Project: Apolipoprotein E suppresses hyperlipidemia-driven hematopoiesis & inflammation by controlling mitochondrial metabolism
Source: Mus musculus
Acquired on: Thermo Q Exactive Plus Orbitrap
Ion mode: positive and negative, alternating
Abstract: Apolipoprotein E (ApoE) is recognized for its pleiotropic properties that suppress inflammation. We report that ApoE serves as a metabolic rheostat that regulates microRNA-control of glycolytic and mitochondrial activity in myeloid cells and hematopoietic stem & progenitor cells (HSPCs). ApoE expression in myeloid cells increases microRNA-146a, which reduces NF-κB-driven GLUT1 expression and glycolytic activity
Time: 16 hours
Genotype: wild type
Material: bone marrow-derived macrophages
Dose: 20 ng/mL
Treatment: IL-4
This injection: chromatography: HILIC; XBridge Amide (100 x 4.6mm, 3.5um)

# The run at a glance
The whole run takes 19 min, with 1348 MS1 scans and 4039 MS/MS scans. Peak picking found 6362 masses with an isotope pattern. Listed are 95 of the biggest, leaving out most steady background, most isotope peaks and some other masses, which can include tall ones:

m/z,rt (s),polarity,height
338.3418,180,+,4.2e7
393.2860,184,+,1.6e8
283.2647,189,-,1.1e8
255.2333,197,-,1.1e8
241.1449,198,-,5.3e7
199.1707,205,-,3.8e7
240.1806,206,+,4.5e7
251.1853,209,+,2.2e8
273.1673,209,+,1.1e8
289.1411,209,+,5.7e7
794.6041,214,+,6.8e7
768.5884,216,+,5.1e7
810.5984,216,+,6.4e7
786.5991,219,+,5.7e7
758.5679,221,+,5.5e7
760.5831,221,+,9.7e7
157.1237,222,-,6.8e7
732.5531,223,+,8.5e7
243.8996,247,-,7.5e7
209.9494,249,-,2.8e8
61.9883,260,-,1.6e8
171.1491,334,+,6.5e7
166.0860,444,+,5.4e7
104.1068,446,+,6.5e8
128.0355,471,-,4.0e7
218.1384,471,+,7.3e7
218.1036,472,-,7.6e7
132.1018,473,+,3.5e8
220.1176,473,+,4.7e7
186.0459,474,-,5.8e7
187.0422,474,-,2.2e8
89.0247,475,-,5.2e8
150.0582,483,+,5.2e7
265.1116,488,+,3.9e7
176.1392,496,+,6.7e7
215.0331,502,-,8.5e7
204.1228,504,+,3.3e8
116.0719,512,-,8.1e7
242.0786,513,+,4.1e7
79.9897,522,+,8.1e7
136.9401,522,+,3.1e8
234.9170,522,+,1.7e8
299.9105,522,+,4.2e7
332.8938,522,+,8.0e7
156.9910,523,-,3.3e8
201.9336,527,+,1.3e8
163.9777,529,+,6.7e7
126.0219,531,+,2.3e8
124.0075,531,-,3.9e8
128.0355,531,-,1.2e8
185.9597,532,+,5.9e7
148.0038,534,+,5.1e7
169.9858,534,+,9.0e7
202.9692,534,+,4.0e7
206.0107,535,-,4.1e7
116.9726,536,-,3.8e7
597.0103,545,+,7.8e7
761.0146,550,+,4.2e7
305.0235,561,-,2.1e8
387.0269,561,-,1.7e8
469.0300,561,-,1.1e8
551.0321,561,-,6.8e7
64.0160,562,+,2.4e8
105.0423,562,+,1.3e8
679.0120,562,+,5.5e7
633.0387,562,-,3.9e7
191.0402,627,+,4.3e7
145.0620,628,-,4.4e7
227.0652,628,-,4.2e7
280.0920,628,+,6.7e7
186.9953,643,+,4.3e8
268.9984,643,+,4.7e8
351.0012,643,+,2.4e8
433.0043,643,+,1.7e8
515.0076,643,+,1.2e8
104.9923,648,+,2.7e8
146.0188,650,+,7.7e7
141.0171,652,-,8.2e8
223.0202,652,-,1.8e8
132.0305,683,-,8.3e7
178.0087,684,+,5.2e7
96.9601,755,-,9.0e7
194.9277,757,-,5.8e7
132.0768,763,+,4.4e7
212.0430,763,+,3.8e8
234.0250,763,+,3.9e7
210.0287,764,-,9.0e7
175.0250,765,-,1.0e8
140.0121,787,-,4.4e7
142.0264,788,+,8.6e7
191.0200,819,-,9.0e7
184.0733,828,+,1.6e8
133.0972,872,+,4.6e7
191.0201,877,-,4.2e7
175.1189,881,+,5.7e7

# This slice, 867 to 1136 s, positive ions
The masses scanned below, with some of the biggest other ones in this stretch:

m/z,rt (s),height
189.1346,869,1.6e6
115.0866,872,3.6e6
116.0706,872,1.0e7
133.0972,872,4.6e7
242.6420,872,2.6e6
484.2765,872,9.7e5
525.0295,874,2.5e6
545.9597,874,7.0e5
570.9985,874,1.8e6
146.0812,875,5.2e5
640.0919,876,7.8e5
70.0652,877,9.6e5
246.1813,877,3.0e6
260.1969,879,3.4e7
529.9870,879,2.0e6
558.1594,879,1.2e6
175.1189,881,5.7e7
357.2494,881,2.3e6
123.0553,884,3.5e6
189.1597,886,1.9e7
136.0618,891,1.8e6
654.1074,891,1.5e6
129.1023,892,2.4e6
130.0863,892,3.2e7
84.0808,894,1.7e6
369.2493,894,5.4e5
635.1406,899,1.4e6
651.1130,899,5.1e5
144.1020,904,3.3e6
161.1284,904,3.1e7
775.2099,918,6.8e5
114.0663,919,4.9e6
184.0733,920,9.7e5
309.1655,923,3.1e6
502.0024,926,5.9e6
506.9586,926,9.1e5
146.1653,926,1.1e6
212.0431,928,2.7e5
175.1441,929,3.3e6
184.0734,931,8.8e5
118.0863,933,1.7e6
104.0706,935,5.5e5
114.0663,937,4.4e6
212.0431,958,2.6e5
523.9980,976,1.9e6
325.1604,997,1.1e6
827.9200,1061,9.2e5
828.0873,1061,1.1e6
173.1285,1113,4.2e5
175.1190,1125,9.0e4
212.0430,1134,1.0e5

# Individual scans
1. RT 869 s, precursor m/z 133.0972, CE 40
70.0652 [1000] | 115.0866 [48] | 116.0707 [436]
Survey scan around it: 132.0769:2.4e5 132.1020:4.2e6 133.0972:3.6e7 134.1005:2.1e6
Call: Likely Ornithine, NCCCC(N)C(=O)O (C5H12N2O2, [M+H]+). Class: Carboxylic acids and derivatives.
Peaks: 116.0707 C5H10NO2+ loss of NH3; 115.0866 C5H11N2O+ loss of H2O; 70.0652 C4H8N+ loss of CH5NO2
Structure candidates for C5H12N2O2 [M+H]+, most likely first: Ornithine, NCCCC(N)C(=O)O: 0.83; other: 0.17

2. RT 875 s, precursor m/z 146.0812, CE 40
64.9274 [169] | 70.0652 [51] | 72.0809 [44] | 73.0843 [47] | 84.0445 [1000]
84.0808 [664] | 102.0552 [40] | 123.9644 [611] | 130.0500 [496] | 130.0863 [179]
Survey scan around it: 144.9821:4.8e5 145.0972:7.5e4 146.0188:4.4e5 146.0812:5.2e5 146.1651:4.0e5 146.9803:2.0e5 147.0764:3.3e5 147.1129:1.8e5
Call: Ion C6H12NO3+, likely [M+H]+ of C6H11NO3; structure open. The spectrum may be mixed.
Peaks: 130.0500 C5H8NO3+ loss of CH4; 84.0808 C5H10N+ loss of CH2O3; 84.0445 C4H6NO+ loss of C2H6O2; 72.0809 C4H10N+ loss of C2H2O3; 70.0652 C4H8N+ loss of C2H4O3

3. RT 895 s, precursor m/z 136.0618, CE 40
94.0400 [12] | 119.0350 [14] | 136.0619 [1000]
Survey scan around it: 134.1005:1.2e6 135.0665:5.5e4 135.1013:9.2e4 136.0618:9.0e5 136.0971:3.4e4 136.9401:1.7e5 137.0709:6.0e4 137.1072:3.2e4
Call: Ion formula C5H6N5+; adduct and structure open.
Peaks: 136.0619 C5H6N5+ (precursor); 119.0350 C5H3N4+ loss of NH3; 94.0400 C4H4N3+ loss of CH2N2

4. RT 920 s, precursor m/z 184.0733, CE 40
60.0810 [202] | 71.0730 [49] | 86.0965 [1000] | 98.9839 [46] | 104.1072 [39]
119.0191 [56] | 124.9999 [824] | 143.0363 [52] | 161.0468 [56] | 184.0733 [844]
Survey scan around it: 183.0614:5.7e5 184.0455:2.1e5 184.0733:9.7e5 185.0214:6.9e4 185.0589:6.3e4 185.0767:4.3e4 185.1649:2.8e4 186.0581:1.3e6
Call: Ion formula C5H15NO4P+; adduct and structure open.
Peaks: 184.0733 C5H15NO4P+ (precursor); 124.9999 C2H6O4P+ loss of C3H9N; 98.9839 H4O4P+ loss of C5H11N; 86.0965 C5H12N+ loss of H3PO4; 60.0810 C3H10N+

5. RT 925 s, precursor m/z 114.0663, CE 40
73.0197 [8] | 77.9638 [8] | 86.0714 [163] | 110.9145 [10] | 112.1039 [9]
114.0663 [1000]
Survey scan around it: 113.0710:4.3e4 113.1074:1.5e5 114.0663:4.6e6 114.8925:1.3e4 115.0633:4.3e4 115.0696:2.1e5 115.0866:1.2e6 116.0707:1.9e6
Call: Ion formula C4H8N3O+; adduct and structure open. Possibly formed in the source.
Peaks: 114.0663 C4H8N3O+ (precursor); 86.0714 C3H8N3+ loss of CO

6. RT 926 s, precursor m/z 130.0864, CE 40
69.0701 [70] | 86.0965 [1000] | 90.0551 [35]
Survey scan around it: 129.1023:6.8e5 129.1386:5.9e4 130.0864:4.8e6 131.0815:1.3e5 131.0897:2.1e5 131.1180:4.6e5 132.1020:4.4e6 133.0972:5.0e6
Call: Ion formula C6H12NO2+; adduct and structure open.
Peaks: 86.0965 C5H12N+ loss of CO2; 69.0701 C5H9+ loss of CH3NO2

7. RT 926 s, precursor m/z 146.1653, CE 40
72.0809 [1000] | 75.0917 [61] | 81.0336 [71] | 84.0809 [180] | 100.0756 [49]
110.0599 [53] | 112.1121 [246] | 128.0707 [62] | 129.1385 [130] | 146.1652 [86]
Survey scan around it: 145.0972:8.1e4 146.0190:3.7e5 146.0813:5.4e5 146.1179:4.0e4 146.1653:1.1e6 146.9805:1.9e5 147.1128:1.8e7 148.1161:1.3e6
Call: Putatively spermidine (C7H19N3, [M+H]+): NCCCCNCCCN. Class: Organic nitrogen compounds > Organonitrogen compounds.
Peaks: 146.1652 C7H20N3+ (precursor); 129.1385 C7H17N2+ loss of NH3; 75.0917 C3H11N2+ loss of C4H9N; 72.0809 C4H10N+ loss of C3H10N2

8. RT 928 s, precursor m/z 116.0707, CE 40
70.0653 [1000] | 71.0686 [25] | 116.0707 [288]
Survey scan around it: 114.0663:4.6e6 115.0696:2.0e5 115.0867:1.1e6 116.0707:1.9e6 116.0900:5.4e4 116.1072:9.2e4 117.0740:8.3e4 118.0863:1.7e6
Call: This mass peaks at the same time as that of scan 1, and together they fit one molecule, C5H12N2O2, as [M+H]+ there and [M+H-NH3]+ here. The ion is then C5H10NO2+.
Peaks: 116.0707 C5H10NO2+ (precursor); 70.0653 C4H8N+ loss of CH2O2

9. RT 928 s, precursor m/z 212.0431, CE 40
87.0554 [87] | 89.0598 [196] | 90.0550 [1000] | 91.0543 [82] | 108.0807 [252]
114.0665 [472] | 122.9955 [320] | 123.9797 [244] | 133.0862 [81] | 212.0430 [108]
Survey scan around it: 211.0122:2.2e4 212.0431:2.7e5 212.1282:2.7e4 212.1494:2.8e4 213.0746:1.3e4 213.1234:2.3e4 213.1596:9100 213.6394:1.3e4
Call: C4H10N3O5P, [M+H]+: Phosphocreatine or an isomer (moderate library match). CN(CC(=O)O)C(=N)NP(=O)(O)O. (Organic acids and derivatives / Carboxylic acids and derivatives).
Peaks: 212.0430 C4H11N3O5P+ (precursor); 123.9797 CH3NO4P+ loss of C3H8N2O; 114.0665 C4H8N3O+ loss of H3PO4; 90.0550 C3H8NO2+; 87.0554 C3H7N2O+

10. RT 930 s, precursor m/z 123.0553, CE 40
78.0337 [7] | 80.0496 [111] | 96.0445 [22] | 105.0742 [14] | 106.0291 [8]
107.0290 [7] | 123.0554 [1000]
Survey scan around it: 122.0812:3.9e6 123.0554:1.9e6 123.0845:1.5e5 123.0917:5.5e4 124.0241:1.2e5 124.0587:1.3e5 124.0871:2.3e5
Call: [M+H]+ of C6H6N2O: Nicotinamide, NC(=O)c1cccnc1. Class: Pyridines and derivatives.
Peaks: 123.0554 C6H7N2O+ (precursor); 106.0291 C6H4NO+ loss of NH3; 96.0445 C5H6NO+ loss of HCN; 80.0496 C5H6N+ loss of HNCO; 78.0337 C5H4N+ loss of CH3NO
Structure candidates for C6H6N2O [M+H]+, most likely first: Nicotinamide, NC(=O)c1cccnc1: 0.92; other: 0.08

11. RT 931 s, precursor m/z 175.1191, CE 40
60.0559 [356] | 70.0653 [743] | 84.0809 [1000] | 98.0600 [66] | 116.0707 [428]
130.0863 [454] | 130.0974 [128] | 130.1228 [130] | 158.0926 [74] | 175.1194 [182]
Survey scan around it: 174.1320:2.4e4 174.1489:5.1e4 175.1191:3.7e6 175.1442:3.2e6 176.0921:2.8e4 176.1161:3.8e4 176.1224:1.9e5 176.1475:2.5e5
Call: [M+H]+ of C6H14N4O2: Arginine, NC(N)=NCCCC(N)C(=O)O. Class: Carboxylic acids and derivatives.
Peaks: 175.1194 C6H15N4O2+ (precursor); 158.0926 C6H12N3O2+ loss of NH3; 130.0974 C5H12N3O+ loss of CH3NO; 116.0707 C5H10NO2+ loss of CH5N3; 98.0600 C5H8NO+ loss of CH7N3O; 84.0809 C5H10N+ loss of CH5N3O2; 70.0653 C4H8N+
Structure candidates for C6H14N4O2 [M+H]+, most likely first: Arginine, NC(N)=NCCCC(N)C(=O)O: 0.92; other: 0.08

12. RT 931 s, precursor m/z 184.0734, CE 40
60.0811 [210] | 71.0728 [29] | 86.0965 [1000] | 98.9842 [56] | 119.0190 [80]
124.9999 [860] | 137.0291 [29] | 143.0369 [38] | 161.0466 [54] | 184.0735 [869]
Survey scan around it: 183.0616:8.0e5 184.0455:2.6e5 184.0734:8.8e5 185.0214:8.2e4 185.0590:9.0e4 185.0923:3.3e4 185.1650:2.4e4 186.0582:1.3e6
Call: Ion formula C5H15NO4P+; adduct and structure open.
Peaks: 184.0735 C5H15NO4P+ (precursor); 124.9999 C2H6O4P+ loss of C3H9N; 98.9842 H4O4P+ loss of C5H11N; 86.0965 C5H12N+ loss of H3PO4; 60.0811 C3H10N+

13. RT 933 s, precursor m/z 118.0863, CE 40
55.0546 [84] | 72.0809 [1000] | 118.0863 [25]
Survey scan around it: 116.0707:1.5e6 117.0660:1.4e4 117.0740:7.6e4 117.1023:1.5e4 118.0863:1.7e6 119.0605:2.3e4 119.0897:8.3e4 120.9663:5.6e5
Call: Ion formula C5H12NO2+; adduct and structure open. Class: Carboxylic acids and derivatives.
Peaks: 118.0863 C5H12NO2+ (precursor); 72.0809 C4H10N+ loss of CH2O2; 55.0546 C4H7+ loss of CH5NO2

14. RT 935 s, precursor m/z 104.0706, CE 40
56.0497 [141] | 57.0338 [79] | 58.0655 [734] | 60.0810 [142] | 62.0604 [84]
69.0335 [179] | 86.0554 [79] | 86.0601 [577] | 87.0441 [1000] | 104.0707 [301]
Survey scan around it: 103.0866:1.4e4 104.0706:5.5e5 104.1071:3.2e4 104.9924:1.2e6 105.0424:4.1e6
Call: Ion C4H10NO2+, likely [M+H]+ of C4H9NO2; structure open.
Peaks: 104.0707 C4H10NO2+ (precursor); 87.0441 C4H7O2+ loss of NH3; 86.0601 C4H8NO+ loss of H2O; 69.0335 C4H5O+ loss of H2O + NH3; 62.0604 C2H8NO+ loss of C2H2O; 60.0810 C3H10N+ loss of CO2; 58.0655 C3H8N+ loss of CH2O2; 57.0338 C3H5O+ loss of CH5NO; 56.0497 C3H6N+ loss of CH4O2
Structure candidates for C4H9NO2 [M+H]+, most likely first: gamma-Aminobutyric acid, NCCCC(=O)O: 0.28; 3-Aminobutanoic acid, CC(N)CC(=O)O: 0.04; other: 0.68

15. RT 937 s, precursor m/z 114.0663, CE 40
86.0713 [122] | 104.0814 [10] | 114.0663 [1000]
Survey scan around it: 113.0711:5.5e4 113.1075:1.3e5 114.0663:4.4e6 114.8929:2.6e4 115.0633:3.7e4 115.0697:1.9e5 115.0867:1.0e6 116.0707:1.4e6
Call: Ion formula C4H8N3O+; adduct and structure open. Possibly formed in the source.
Peaks: 114.0663 C4H8N3O+ (precursor); 86.0713 C3H8N3+ loss of CO

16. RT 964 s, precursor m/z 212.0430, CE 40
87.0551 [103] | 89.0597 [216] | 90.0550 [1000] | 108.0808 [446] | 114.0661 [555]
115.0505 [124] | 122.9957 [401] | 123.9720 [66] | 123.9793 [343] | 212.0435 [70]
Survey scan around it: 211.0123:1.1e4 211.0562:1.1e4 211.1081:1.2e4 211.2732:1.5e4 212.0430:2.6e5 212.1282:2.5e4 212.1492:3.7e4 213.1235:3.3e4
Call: Likely Phosphocreatine, CN(CC(=O)O)C(=N)NP(=O)(O)O (C4H10N3O5P, [M+H]+). Class: Carboxylic acids and derivatives.
Peaks: 212.0435 C4H11N3O5P+ (precursor); 123.9793 CH3NO4P+ loss of C3H8N2O; 115.0505 C4H7N2O2+ loss of H4NO3P; 114.0661 C4H8N3O+ loss of H3PO4; 90.0550 C3H8NO2+; 87.0551 C3H7N2O+
Structure candidates for C4H10N3O5P [M+H]+, most likely first: Phosphocreatine, CN(CC(=O)O)C(=N)NP(=O)(O)O: 0.90; other: 0.10

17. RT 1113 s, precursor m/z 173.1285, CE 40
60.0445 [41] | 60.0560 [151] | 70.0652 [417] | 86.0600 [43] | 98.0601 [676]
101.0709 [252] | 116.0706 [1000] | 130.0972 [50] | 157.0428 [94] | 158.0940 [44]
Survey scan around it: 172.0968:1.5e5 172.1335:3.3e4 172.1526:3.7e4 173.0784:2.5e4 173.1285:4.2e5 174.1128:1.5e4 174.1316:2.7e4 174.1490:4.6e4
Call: Ion formula C8H17N2O2+; adduct and structure open.
Peaks: 116.0706 C5H10NO2+ loss of C3H7N; 101.0709 C4H9N2O+ loss of C4H8O; 98.0601 C5H8NO+ loss of C3H9NO; 86.0600 C4H8NO+ loss of C4H9NO; 70.0652 C4H8N+; 60.0445 C2H6NO+

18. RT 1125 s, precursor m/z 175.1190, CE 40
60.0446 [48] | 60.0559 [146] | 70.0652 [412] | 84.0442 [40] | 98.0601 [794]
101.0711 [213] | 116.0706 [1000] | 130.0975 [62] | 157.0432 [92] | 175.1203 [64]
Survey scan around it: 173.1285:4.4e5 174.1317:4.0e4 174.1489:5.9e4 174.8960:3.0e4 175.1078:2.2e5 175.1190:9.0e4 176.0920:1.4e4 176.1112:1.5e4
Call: [M+H]+ of C6H14N4O2; best candidate, uncertain: Arginine, NC(N)=NCCCC(N)C(=O)O. The spectrum may be mixed.
Peaks: 175.1203 C6H15N4O2+ (precursor); 130.0975 C5H12N3O+ loss of CH3NO; 116.0706 C5H10NO2+ loss of CH5N3; 101.0711 C4H9N2O+ loss of C2H6N2O; 98.0601 C5H8NO+ loss of CH7N3O; 84.0442 C4H6NO+ loss of C2H9N3O; 70.0652 C4H8N+; 60.0446 C2H6NO+
Structure candidates for C6H14N4O2 [M+H]+, most likely first: Arginine, NC(N)=NCCCC(N)C(=O)O: 0.57; 5-amino-5-(diaminomethylideneamino)pentanoic acid, NC(N)=NC(N)CCCC(=O)O: 0.04; other: 0.39

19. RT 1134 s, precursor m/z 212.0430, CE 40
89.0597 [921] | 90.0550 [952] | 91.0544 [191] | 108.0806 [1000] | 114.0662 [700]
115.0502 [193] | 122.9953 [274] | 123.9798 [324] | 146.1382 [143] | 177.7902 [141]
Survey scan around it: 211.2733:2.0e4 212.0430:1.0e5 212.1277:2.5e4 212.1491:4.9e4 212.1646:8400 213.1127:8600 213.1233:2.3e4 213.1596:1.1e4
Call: Likely Phosphocreatine, CN(CC(=O)O)C(=N)NP(=O)(O)O (C4H10N3O5P, [M+H]+). Class: Carboxylic acids and derivatives.
Peaks: 123.9798 CH3NO4P+ loss of C3H8N2O; 115.0502 C4H7N2O2+ loss of H4NO3P; 114.0662 C4H8N3O+ loss of H3PO4; 90.0550 C3H8NO2+
Structure candidates for C4H10N3O5P [M+H]+, most likely first: Phosphocreatine, CN(CC(=O)O)C(=N)NP(=O)(O)O: 0.87; other: 0.13

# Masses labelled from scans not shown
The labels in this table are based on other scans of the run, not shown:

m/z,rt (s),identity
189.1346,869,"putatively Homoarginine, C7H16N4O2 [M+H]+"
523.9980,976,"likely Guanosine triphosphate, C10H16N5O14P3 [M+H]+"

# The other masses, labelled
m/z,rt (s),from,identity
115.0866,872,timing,probably [M+H-H2O]+ of the molecule that gives 133.0972 (likely Ornithine)
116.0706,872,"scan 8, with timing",probably [M+H-NH3]+ of the molecule that gives 133.0972 (likely Ornithine)
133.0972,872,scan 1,"likely Ornithine, C5H12N2O2 [M+H]+"
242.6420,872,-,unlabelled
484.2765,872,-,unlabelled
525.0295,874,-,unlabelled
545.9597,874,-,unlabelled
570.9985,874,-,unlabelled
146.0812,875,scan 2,probably C6H11NO3 [M+H]+ (the spectrum may be mixed)
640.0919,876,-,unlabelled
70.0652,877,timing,probably an in-source fragment of the molecule that gives 133.0972 (likely Ornithine)
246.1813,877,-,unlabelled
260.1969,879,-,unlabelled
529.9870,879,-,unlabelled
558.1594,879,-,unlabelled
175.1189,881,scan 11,"Arginine, C6H14N4O2 [M+H]+"
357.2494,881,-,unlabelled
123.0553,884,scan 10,"Nicotinamide, C6H6N2O [M+H]+"
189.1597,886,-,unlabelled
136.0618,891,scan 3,C5H6N5+
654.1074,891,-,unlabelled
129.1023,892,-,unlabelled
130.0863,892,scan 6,C6H12NO2+
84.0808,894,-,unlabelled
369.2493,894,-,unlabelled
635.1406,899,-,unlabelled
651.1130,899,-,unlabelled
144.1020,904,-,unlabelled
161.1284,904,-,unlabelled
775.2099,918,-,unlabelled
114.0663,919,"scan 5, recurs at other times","C4H8N3O+ (perhaps background, or a peak's tail)"
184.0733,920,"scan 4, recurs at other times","C5H15NO4P+ (perhaps background, or a peak's tail)"
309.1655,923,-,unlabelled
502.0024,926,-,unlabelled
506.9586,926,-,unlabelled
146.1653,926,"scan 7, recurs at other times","putatively spermidine, C7H19N3 [M+H]+ (perhaps background, or a peak's tail)"
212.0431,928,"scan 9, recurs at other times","tentatively Phosphocreatine or an isomer, C4H10N3O5P [M+H]+ (perhaps background, or a peak's tail)"
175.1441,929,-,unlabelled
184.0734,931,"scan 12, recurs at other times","C5H15NO4P+ (perhaps background, or a peak's tail)"
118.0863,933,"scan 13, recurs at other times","C5H12NO2+ (perhaps background, or a peak's tail)"
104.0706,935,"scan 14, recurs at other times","probably C4H9NO2 [M+H]+ (perhaps background, or a peak's tail)"
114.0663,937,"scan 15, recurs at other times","C4H8N3O+ (perhaps background, or a peak's tail)"
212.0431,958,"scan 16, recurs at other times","likely Phosphocreatine, C4H10N3O5P [M+H]+ (perhaps background, or a peak's tail)"
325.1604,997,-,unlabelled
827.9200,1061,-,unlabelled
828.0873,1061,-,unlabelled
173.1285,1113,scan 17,C8H17N2O2+
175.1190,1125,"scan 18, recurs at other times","tentatively Arginine, C6H14N4O2 [M+H]+ (the spectrum may be mixed) (perhaps background, or a peak's tail)"
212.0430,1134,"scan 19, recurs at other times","likely Phosphocreatine, C4H10N3O5P [M+H]+ (perhaps background, or a peak's tail)"

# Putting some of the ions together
- At 872 s, 4 masses probably come from one molecule, likely Ornithine (C5H12N2O2): 133.0972 [M+H]+, 115.0866 [M+H-H2O]+, 116.0706 [M+H-NH3]+ and 70.0652 fragment.